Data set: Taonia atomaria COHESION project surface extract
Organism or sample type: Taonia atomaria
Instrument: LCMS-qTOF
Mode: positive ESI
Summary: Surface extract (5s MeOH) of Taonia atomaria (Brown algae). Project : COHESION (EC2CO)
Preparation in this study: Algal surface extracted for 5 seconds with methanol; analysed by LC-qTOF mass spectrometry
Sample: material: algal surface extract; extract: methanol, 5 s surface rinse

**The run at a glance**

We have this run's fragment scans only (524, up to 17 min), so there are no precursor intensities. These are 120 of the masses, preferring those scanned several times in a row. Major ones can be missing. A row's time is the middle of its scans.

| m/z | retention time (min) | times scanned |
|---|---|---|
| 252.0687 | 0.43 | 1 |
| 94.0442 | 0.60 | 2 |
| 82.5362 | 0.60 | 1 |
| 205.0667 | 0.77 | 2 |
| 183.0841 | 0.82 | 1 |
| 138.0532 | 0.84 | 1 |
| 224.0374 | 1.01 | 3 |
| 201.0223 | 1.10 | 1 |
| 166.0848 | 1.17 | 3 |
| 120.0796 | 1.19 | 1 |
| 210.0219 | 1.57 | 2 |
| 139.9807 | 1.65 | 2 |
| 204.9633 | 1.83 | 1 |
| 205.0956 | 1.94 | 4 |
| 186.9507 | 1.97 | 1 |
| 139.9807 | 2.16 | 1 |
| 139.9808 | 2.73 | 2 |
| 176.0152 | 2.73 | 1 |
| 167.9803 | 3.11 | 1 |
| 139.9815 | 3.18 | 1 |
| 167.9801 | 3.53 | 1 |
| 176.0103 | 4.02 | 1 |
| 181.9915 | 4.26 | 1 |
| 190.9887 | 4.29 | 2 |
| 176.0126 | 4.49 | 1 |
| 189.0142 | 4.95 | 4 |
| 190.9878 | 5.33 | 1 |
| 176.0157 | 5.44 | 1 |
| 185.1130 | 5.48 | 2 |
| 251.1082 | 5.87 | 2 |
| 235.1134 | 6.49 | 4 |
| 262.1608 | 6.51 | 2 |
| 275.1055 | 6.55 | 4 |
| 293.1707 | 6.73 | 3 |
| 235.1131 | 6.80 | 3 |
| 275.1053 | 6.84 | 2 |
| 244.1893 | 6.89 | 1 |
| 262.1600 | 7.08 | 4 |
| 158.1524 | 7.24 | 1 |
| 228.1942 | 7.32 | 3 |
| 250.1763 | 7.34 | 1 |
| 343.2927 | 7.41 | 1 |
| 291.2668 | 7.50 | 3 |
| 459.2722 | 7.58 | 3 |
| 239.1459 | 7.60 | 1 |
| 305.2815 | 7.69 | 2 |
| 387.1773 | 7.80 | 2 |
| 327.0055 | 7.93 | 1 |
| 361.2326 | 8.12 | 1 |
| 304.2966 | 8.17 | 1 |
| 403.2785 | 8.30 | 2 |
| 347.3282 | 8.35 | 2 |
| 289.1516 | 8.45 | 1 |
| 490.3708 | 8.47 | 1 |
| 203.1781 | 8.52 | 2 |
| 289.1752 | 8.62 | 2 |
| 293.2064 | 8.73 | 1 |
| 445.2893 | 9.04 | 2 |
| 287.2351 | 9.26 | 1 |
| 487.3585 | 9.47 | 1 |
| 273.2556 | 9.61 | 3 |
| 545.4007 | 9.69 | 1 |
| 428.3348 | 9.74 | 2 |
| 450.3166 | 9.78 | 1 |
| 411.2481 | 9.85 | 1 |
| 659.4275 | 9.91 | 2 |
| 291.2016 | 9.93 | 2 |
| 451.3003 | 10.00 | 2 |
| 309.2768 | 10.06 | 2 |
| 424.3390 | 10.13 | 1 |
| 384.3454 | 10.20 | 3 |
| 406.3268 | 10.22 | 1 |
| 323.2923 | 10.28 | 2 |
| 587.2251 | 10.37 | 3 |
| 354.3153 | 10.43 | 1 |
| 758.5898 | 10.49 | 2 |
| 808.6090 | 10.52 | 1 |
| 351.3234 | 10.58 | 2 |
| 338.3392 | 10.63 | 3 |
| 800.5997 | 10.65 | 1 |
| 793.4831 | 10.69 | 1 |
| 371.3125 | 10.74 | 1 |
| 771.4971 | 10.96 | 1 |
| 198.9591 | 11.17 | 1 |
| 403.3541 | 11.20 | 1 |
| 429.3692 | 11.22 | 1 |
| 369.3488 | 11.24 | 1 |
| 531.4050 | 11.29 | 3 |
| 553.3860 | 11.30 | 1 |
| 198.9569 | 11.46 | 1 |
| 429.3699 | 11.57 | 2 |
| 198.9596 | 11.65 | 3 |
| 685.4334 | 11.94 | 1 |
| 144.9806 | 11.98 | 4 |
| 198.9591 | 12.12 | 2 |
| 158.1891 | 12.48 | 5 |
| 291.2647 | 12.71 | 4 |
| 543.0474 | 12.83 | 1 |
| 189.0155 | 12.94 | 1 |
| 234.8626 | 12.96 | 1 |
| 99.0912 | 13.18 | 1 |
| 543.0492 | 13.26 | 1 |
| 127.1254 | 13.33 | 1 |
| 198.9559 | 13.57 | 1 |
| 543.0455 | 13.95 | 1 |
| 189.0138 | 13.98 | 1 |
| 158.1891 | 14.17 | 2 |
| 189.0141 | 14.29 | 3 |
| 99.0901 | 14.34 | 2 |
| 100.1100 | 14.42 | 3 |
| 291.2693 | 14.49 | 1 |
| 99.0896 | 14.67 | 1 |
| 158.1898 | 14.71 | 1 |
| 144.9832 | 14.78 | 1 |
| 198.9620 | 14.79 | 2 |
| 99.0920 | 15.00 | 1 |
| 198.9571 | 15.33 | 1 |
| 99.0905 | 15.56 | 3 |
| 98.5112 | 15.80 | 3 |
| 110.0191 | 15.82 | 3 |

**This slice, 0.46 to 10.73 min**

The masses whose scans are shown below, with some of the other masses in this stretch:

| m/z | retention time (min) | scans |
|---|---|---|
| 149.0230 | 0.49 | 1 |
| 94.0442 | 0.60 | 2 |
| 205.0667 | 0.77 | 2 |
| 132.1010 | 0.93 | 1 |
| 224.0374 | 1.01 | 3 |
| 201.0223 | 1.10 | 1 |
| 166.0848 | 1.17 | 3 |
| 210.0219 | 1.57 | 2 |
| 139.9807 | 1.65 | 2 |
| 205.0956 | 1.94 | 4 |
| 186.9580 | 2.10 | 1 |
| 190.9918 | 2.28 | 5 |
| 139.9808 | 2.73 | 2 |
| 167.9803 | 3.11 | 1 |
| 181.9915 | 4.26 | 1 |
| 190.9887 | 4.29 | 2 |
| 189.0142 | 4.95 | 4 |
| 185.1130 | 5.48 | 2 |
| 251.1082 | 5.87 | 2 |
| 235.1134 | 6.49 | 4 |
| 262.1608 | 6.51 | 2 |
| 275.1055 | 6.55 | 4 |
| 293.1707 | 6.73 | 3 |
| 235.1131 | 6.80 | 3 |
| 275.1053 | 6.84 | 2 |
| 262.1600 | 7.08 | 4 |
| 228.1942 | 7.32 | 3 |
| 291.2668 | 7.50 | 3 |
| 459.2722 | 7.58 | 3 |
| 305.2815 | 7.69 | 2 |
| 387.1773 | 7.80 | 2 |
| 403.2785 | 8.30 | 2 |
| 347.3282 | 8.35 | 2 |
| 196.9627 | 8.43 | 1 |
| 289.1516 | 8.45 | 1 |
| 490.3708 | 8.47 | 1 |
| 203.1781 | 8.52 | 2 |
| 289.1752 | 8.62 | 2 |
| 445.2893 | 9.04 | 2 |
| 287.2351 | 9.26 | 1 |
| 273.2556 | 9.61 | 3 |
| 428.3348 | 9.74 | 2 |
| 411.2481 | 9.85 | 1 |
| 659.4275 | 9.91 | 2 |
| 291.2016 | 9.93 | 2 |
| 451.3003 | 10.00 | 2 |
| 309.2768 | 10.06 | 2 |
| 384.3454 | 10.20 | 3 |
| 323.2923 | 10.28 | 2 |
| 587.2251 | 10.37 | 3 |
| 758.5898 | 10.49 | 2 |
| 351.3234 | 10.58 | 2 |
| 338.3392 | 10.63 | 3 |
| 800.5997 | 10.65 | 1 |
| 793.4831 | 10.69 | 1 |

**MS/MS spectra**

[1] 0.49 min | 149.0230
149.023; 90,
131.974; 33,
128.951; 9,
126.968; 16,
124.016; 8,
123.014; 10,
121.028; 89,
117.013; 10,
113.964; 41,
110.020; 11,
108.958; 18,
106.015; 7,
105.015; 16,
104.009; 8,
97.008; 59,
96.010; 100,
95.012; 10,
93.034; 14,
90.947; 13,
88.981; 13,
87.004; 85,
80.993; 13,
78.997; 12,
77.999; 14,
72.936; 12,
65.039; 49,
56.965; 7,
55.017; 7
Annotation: Composition C8H5O3+; not identified further. Much of the strong signal is not assigned to this ion.

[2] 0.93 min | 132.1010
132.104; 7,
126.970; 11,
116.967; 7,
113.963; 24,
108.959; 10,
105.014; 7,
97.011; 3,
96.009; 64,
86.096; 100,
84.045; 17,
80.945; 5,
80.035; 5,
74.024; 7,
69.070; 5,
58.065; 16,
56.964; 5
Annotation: C6H14NO2+; most likely C6H13NO2 as [M+H]+. No structure assigned. Confidence 0.89. Likely class: Carboxylic acids and derivatives.
Structure candidates for C6H13NO2 [M+H]+, most likely first: Norleucine, CCCCC(N)C(=O)O (0.10); Leucine, CC(C)CC(N)C(=O)O (0.08); Isoleucine, CCC(C)C(N)C(=O)O (0.07); none of these (0.75)
Assigned peaks: 86.096 C5H12N+; 84.045 C4H6NO+; 74.024 C2H4NO2+; 69.070 C5H9+; 58.065 C3H8N+

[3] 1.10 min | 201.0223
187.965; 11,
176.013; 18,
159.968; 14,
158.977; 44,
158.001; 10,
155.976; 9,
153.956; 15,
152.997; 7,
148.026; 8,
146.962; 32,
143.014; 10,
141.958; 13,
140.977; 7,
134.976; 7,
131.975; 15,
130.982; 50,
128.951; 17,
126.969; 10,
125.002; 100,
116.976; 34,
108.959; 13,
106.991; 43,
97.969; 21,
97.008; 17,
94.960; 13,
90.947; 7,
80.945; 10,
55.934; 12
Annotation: Likely inorganic or metal-containing ion. Confidence 0.65.

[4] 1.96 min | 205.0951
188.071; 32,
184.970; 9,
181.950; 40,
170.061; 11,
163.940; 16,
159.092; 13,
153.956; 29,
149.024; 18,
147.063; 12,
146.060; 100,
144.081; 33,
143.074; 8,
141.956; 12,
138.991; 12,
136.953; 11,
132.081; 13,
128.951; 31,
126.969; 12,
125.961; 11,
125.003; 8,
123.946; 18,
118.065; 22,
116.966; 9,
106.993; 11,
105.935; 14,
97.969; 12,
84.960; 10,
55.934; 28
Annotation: Tentatively Tryptophan, NC(Cc1c[nH]c2ccccc12)C(=O)O (C11H12N2O2, [M+H]+). Much of the strong signal is not assigned to this ion.

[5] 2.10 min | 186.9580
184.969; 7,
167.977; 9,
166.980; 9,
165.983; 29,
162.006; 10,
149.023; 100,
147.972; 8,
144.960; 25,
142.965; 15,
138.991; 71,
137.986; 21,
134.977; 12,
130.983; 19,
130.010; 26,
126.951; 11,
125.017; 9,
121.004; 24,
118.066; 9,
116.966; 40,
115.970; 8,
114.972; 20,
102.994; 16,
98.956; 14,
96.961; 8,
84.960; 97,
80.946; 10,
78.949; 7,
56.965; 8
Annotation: Likely inorganic or metal-containing ion. Confidence 0.80.

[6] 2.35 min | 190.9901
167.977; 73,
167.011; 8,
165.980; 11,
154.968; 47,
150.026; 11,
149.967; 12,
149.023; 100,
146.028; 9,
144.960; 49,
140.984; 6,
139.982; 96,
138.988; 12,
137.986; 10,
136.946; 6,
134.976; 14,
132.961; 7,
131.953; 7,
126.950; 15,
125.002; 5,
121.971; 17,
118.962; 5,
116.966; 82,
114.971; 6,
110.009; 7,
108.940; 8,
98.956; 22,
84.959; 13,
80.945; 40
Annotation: Probably not a sample metabolite as such: calcium adduct ion, CaC4H9NO3S+. Confidence 0.61.

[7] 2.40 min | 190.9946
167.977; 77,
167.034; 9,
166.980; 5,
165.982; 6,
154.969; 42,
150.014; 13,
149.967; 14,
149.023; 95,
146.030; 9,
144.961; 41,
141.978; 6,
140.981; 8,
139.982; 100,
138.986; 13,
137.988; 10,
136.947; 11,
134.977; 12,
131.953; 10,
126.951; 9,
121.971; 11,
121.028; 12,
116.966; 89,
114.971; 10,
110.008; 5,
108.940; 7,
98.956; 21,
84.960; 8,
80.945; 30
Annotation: Likely inorganic or metal-containing ion. Confidence 0.80.

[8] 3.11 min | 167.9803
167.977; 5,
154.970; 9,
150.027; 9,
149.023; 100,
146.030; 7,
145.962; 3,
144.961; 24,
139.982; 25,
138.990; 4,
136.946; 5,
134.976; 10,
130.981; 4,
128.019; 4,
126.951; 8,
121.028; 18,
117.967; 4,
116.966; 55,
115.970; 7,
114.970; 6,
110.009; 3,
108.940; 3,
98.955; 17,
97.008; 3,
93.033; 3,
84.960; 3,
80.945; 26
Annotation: Likely inorganic or metal-containing ion. Confidence 0.80.

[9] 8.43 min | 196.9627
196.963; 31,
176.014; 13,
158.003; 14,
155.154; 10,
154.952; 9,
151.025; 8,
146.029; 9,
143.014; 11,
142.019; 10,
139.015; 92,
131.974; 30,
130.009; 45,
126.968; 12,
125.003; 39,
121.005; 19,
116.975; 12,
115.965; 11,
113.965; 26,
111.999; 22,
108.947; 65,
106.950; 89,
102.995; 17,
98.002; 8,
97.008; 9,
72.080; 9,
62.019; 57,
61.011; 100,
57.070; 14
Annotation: Formula: undetermined. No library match.

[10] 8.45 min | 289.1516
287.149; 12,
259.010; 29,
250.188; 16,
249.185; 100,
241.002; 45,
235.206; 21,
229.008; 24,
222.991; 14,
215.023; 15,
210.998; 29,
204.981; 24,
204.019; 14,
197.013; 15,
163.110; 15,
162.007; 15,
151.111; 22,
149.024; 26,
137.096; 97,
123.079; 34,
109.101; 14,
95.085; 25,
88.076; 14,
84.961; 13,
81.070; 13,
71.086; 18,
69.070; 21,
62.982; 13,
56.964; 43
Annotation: Ion formula probably C12H27NaO4P+. This ion alone may not settle the call. Much of the strong signal is not assigned to this ion.

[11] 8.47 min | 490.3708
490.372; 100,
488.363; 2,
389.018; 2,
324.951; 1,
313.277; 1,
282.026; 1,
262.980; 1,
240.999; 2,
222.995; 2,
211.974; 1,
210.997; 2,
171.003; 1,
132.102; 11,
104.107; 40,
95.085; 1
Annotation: Tentatively LDGCC 16:0, CCCCCCCCCCCCCCCC(=O)OCC(O)COC(OCC[N+](C)(C)C)C(=O)[O-] or a related isomer (C26H51NO7, [M+H]+). A better scan would help confirm this. Confidence 0.67.
Structure candidates, most likely first: LDGCC 16:0, CCCCCCCCCCCCCCCC(=O)OCC(O)COC(OCC[N+](C)(C)C)C(=O)[O-] as [M+H]+ (0.12); LDGCC 16:0, CCCCCCCCCCCCCCCC(=O)OCC(O)COC(OCC[N+](C)(C)C)C(=O)O as [M]+ (0.04); none of these (0.84)
Assigned peaks: 490.372 C26H52NO7+ (precursor); 132.102 C6H14NO2+; 104.107 C5H14NO+

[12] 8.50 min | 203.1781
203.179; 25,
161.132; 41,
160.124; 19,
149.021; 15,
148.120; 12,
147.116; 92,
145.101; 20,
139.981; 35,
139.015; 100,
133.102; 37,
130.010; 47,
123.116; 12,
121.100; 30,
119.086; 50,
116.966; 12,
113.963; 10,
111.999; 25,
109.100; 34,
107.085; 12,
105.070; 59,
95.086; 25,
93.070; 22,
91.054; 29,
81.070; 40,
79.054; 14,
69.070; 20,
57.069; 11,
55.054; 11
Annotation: Composition C15H23+; not identified further. Confidence 1.00.
Assigned peaks: 203.179 C15H23+ (precursor); 161.132 C12H17+; 160.124 C12H16+•; 147.116 C11H15+; 145.101 C11H13+; 133.102 C10H13+; 123.116 C9H15+; 119.086 C9H11+; 107.085 C8H11+; 105.070 C8H9+; 95.086 C7H11+; 93.070 C7H9+; 91.054 C7H7+; 81.070 C6H9+; 79.054 C6H7+; 69.070 C5H9+; 57.069 C4H9+; 55.054 C4H7+

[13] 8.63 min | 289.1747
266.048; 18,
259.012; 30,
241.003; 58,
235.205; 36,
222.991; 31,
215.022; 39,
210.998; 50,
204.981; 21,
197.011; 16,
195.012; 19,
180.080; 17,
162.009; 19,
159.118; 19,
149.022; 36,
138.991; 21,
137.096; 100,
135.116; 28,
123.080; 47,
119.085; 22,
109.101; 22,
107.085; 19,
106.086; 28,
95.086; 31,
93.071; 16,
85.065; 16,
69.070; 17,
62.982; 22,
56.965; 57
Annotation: Composition C16H26NaO3+; not identified further. A better scan would help confirm this. Much of the strong signal is not assigned to this ion.

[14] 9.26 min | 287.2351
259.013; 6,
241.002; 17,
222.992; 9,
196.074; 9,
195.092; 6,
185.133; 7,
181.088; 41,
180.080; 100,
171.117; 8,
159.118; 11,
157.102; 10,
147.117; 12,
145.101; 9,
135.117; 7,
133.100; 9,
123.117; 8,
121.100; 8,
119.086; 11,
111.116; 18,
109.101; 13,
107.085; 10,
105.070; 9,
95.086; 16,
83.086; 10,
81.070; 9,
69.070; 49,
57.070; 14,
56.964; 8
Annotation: Ion formula probably C20H31O+.

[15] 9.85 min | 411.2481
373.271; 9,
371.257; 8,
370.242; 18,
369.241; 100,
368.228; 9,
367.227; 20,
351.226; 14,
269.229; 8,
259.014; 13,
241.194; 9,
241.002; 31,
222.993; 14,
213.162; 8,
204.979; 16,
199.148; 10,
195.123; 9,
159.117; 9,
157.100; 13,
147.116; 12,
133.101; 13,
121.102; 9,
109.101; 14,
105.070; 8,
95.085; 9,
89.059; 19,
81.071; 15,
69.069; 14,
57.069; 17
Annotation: Ion formula probably C24H36NaO4+. A better scan would help confirm this. Confidence 0.81.
Assigned peaks: 369.241 C22H34NaO3+; 241.194 C18H25+; 199.148 C15H19+; 159.117 C12H15+; 157.100 C12H13+; 147.116 C11H15+; 133.101 C10H13+; 121.102 C9H13+; 109.101 C8H13+; 105.070 C8H9+; 95.085 C7H11+; 69.069 C5H9+; 57.069 C4H9+

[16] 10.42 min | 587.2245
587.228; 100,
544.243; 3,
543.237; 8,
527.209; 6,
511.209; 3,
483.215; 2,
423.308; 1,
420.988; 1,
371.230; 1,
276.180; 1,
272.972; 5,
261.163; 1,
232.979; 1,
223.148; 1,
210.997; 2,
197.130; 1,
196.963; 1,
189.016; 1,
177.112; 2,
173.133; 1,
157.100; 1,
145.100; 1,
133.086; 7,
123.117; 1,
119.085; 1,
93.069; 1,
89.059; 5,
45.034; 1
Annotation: Mass differences fit CO2 to 543.237, C2H4O2 to 527.209. Small ions: 173.133 C13H17+, 145.100 C11H13+, 123.117 C9H15+, 119.085 C9H11+, 93.069 C7H9+, 89.059 C4H9O2+, 45.034 C2H5O+. Often a marker: 89.059 (polyethylene glycol unit); isomers are possible. Formula: undetermined. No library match.

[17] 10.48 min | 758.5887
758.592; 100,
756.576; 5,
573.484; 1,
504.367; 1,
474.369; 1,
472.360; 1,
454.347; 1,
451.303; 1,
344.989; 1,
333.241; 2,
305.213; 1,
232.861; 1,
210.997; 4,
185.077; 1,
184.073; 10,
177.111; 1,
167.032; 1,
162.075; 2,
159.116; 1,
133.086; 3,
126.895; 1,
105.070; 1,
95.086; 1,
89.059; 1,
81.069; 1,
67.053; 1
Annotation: Small ions: 159.116 C12H15+, 105.070 C8H9+, 95.086 C7H11+, 89.059 C4H9O2+, 81.069 C6H9+, 67.053 C5H7+. Formula: undetermined. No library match.

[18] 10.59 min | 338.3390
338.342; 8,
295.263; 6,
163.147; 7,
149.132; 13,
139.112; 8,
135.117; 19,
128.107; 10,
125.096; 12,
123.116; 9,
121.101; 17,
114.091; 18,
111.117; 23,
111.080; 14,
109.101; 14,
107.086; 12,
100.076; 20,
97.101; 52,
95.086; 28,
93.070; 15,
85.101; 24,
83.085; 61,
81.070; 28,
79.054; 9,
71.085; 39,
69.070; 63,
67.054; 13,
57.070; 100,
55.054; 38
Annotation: C22H44NO+; most likely C22H43NO as [M+H]+. No structure assigned. Confidence 0.90. Likely class: Fatty Acyls.
Assigned peaks: 338.342 C22H44NO+ (precursor); 163.147 C12H19+; 149.132 C11H17+; 139.112 C9H15O+; 135.117 C10H15+; 128.107 C7H14NO+; 125.096 C8H13O+; 123.116 C9H15+; 121.101 C9H13+; 114.091 C6H12NO+; 111.117 C8H15+; 111.080 C7H11O+; 109.101 C8H13+; 107.086 C8H11+; 100.076 C5H10NO+; 97.101 C7H13+; 95.086 C7H11+; 93.070 C7H9+; 85.101 C6H13+; 83.085 C6H11+; 81.070 C6H9+; 79.054 C6H7+; 71.085 C5H11+; 69.070 C5H9+; 67.054 C5H7+; 57.070 C4H9+; 55.054 C4H7+

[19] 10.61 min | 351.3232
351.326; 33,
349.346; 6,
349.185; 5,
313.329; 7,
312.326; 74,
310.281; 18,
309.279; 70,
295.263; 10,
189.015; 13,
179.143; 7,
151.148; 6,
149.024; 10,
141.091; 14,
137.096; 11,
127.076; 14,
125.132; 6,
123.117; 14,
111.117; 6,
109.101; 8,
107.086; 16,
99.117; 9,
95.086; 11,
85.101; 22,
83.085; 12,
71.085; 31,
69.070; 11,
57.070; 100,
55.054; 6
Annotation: Mass differences fit C3H6 to 309.279. Small ions: 151.148 C11H19+, 141.091 C8H13O2+, 137.096 C9H13O+, 125.132 C9H17+, 123.117 C9H15+, 111.117 C8H15+, 109.101 C8H13+, 107.086 C8H11+, 99.117 C7H15+, 95.086 C7H11+, 85.101 C6H13+, 83.085 C6H11+, 71.085 C5H11+, 69.070 C5H9+, 57.070 C4H9+, 55.054 C4H7+. Formula: undetermined. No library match.

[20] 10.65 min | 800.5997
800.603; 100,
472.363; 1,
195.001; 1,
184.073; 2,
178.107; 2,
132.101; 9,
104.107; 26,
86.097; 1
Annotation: Ion formula probably C48H82NO8+.
Assigned peaks: 800.603 C48H82NO8+ (precursor); 178.107 C7H16NO4+; 132.101 C6H14NO2+; 104.107 C5H14NO+; 86.097 C5H12N+

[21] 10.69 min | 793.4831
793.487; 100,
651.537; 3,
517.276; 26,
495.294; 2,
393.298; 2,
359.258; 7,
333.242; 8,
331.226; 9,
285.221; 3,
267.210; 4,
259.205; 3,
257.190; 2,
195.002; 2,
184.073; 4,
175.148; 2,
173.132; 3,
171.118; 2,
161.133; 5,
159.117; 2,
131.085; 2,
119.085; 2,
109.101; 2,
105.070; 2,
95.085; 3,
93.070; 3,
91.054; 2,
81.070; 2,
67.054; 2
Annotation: Small ions: 173.132 C13H17+, 171.118 C13H15+, 161.133 C12H17+, 159.117 C12H15+, 131.085 C10H11+, 119.085 C9H11+, 109.101 C8H13+, 105.070 C8H9+, 95.085 C7H11+, 93.070 C7H9+, 91.054 C7H7+, 81.070 C6H9+, 67.054 C5H7+. Formula: undetermined. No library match.

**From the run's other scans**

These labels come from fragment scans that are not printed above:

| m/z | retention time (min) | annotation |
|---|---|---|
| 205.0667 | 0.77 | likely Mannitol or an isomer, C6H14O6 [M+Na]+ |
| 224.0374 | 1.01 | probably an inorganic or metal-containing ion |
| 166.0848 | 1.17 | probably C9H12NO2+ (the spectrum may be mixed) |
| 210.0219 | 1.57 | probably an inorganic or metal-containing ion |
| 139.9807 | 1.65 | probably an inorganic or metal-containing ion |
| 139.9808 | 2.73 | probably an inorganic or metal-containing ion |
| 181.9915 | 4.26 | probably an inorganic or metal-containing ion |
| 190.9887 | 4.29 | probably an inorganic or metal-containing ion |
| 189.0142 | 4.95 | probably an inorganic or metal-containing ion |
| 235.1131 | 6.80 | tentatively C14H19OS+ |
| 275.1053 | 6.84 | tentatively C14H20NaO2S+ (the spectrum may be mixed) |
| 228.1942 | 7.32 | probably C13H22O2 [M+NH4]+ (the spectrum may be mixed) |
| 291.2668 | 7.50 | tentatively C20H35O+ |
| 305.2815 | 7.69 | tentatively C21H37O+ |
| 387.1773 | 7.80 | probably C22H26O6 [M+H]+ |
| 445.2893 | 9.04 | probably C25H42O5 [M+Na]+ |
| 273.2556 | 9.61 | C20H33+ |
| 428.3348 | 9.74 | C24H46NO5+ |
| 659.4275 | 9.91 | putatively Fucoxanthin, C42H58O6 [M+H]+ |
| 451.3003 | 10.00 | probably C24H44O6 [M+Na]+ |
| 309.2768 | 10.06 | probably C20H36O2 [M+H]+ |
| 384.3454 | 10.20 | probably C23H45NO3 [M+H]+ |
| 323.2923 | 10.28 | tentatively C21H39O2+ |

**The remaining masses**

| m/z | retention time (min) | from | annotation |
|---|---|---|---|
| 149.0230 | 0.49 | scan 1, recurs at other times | probably C8H5O3+ (the spectrum may be mixed) (perhaps background, or a peak's tail) |
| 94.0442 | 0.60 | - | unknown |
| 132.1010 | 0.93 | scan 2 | probably C6H13NO2 [M+H]+ |
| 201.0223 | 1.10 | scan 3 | probably an inorganic or metal-containing ion |
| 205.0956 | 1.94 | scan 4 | tentatively Tryptophan, C11H12N2O2 [M+H]+ (the spectrum may be mixed) |
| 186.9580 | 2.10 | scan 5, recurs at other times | probably an inorganic or metal-containing ion (perhaps background, or a peak's tail) |
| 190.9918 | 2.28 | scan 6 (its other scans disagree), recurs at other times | probably a calcium adduct ion (perhaps background, or a peak's tail) |
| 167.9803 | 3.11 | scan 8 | probably an inorganic or metal-containing ion |
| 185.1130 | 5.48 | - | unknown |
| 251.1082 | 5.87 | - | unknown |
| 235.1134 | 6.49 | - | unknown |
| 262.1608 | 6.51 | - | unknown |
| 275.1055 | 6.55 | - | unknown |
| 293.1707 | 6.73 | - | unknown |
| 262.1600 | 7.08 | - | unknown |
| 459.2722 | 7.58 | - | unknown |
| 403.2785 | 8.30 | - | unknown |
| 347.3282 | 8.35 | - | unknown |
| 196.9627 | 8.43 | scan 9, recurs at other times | unknown (perhaps background, or a peak's tail) |
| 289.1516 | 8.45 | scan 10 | tentatively C12H27NaO4P+ (the spectrum may be mixed) |
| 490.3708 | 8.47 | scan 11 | tentatively LDGCC 16:0 or an isomer, C26H51NO7 [M+H]+ |
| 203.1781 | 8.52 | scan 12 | C15H23+ |
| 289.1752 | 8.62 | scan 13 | probably C16H26NaO3+ (the spectrum may be mixed) |
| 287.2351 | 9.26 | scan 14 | tentatively C20H31O+ |
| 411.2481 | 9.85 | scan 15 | tentatively C24H36NaO4+ |
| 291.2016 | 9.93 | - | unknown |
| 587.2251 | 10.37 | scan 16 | unknown |
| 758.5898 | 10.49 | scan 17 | unknown |
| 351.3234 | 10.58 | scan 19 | unknown |
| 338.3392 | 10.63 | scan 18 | probably C22H43NO [M+H]+ |
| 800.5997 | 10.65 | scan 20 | tentatively C48H82NO8+ |
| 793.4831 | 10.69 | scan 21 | unknown |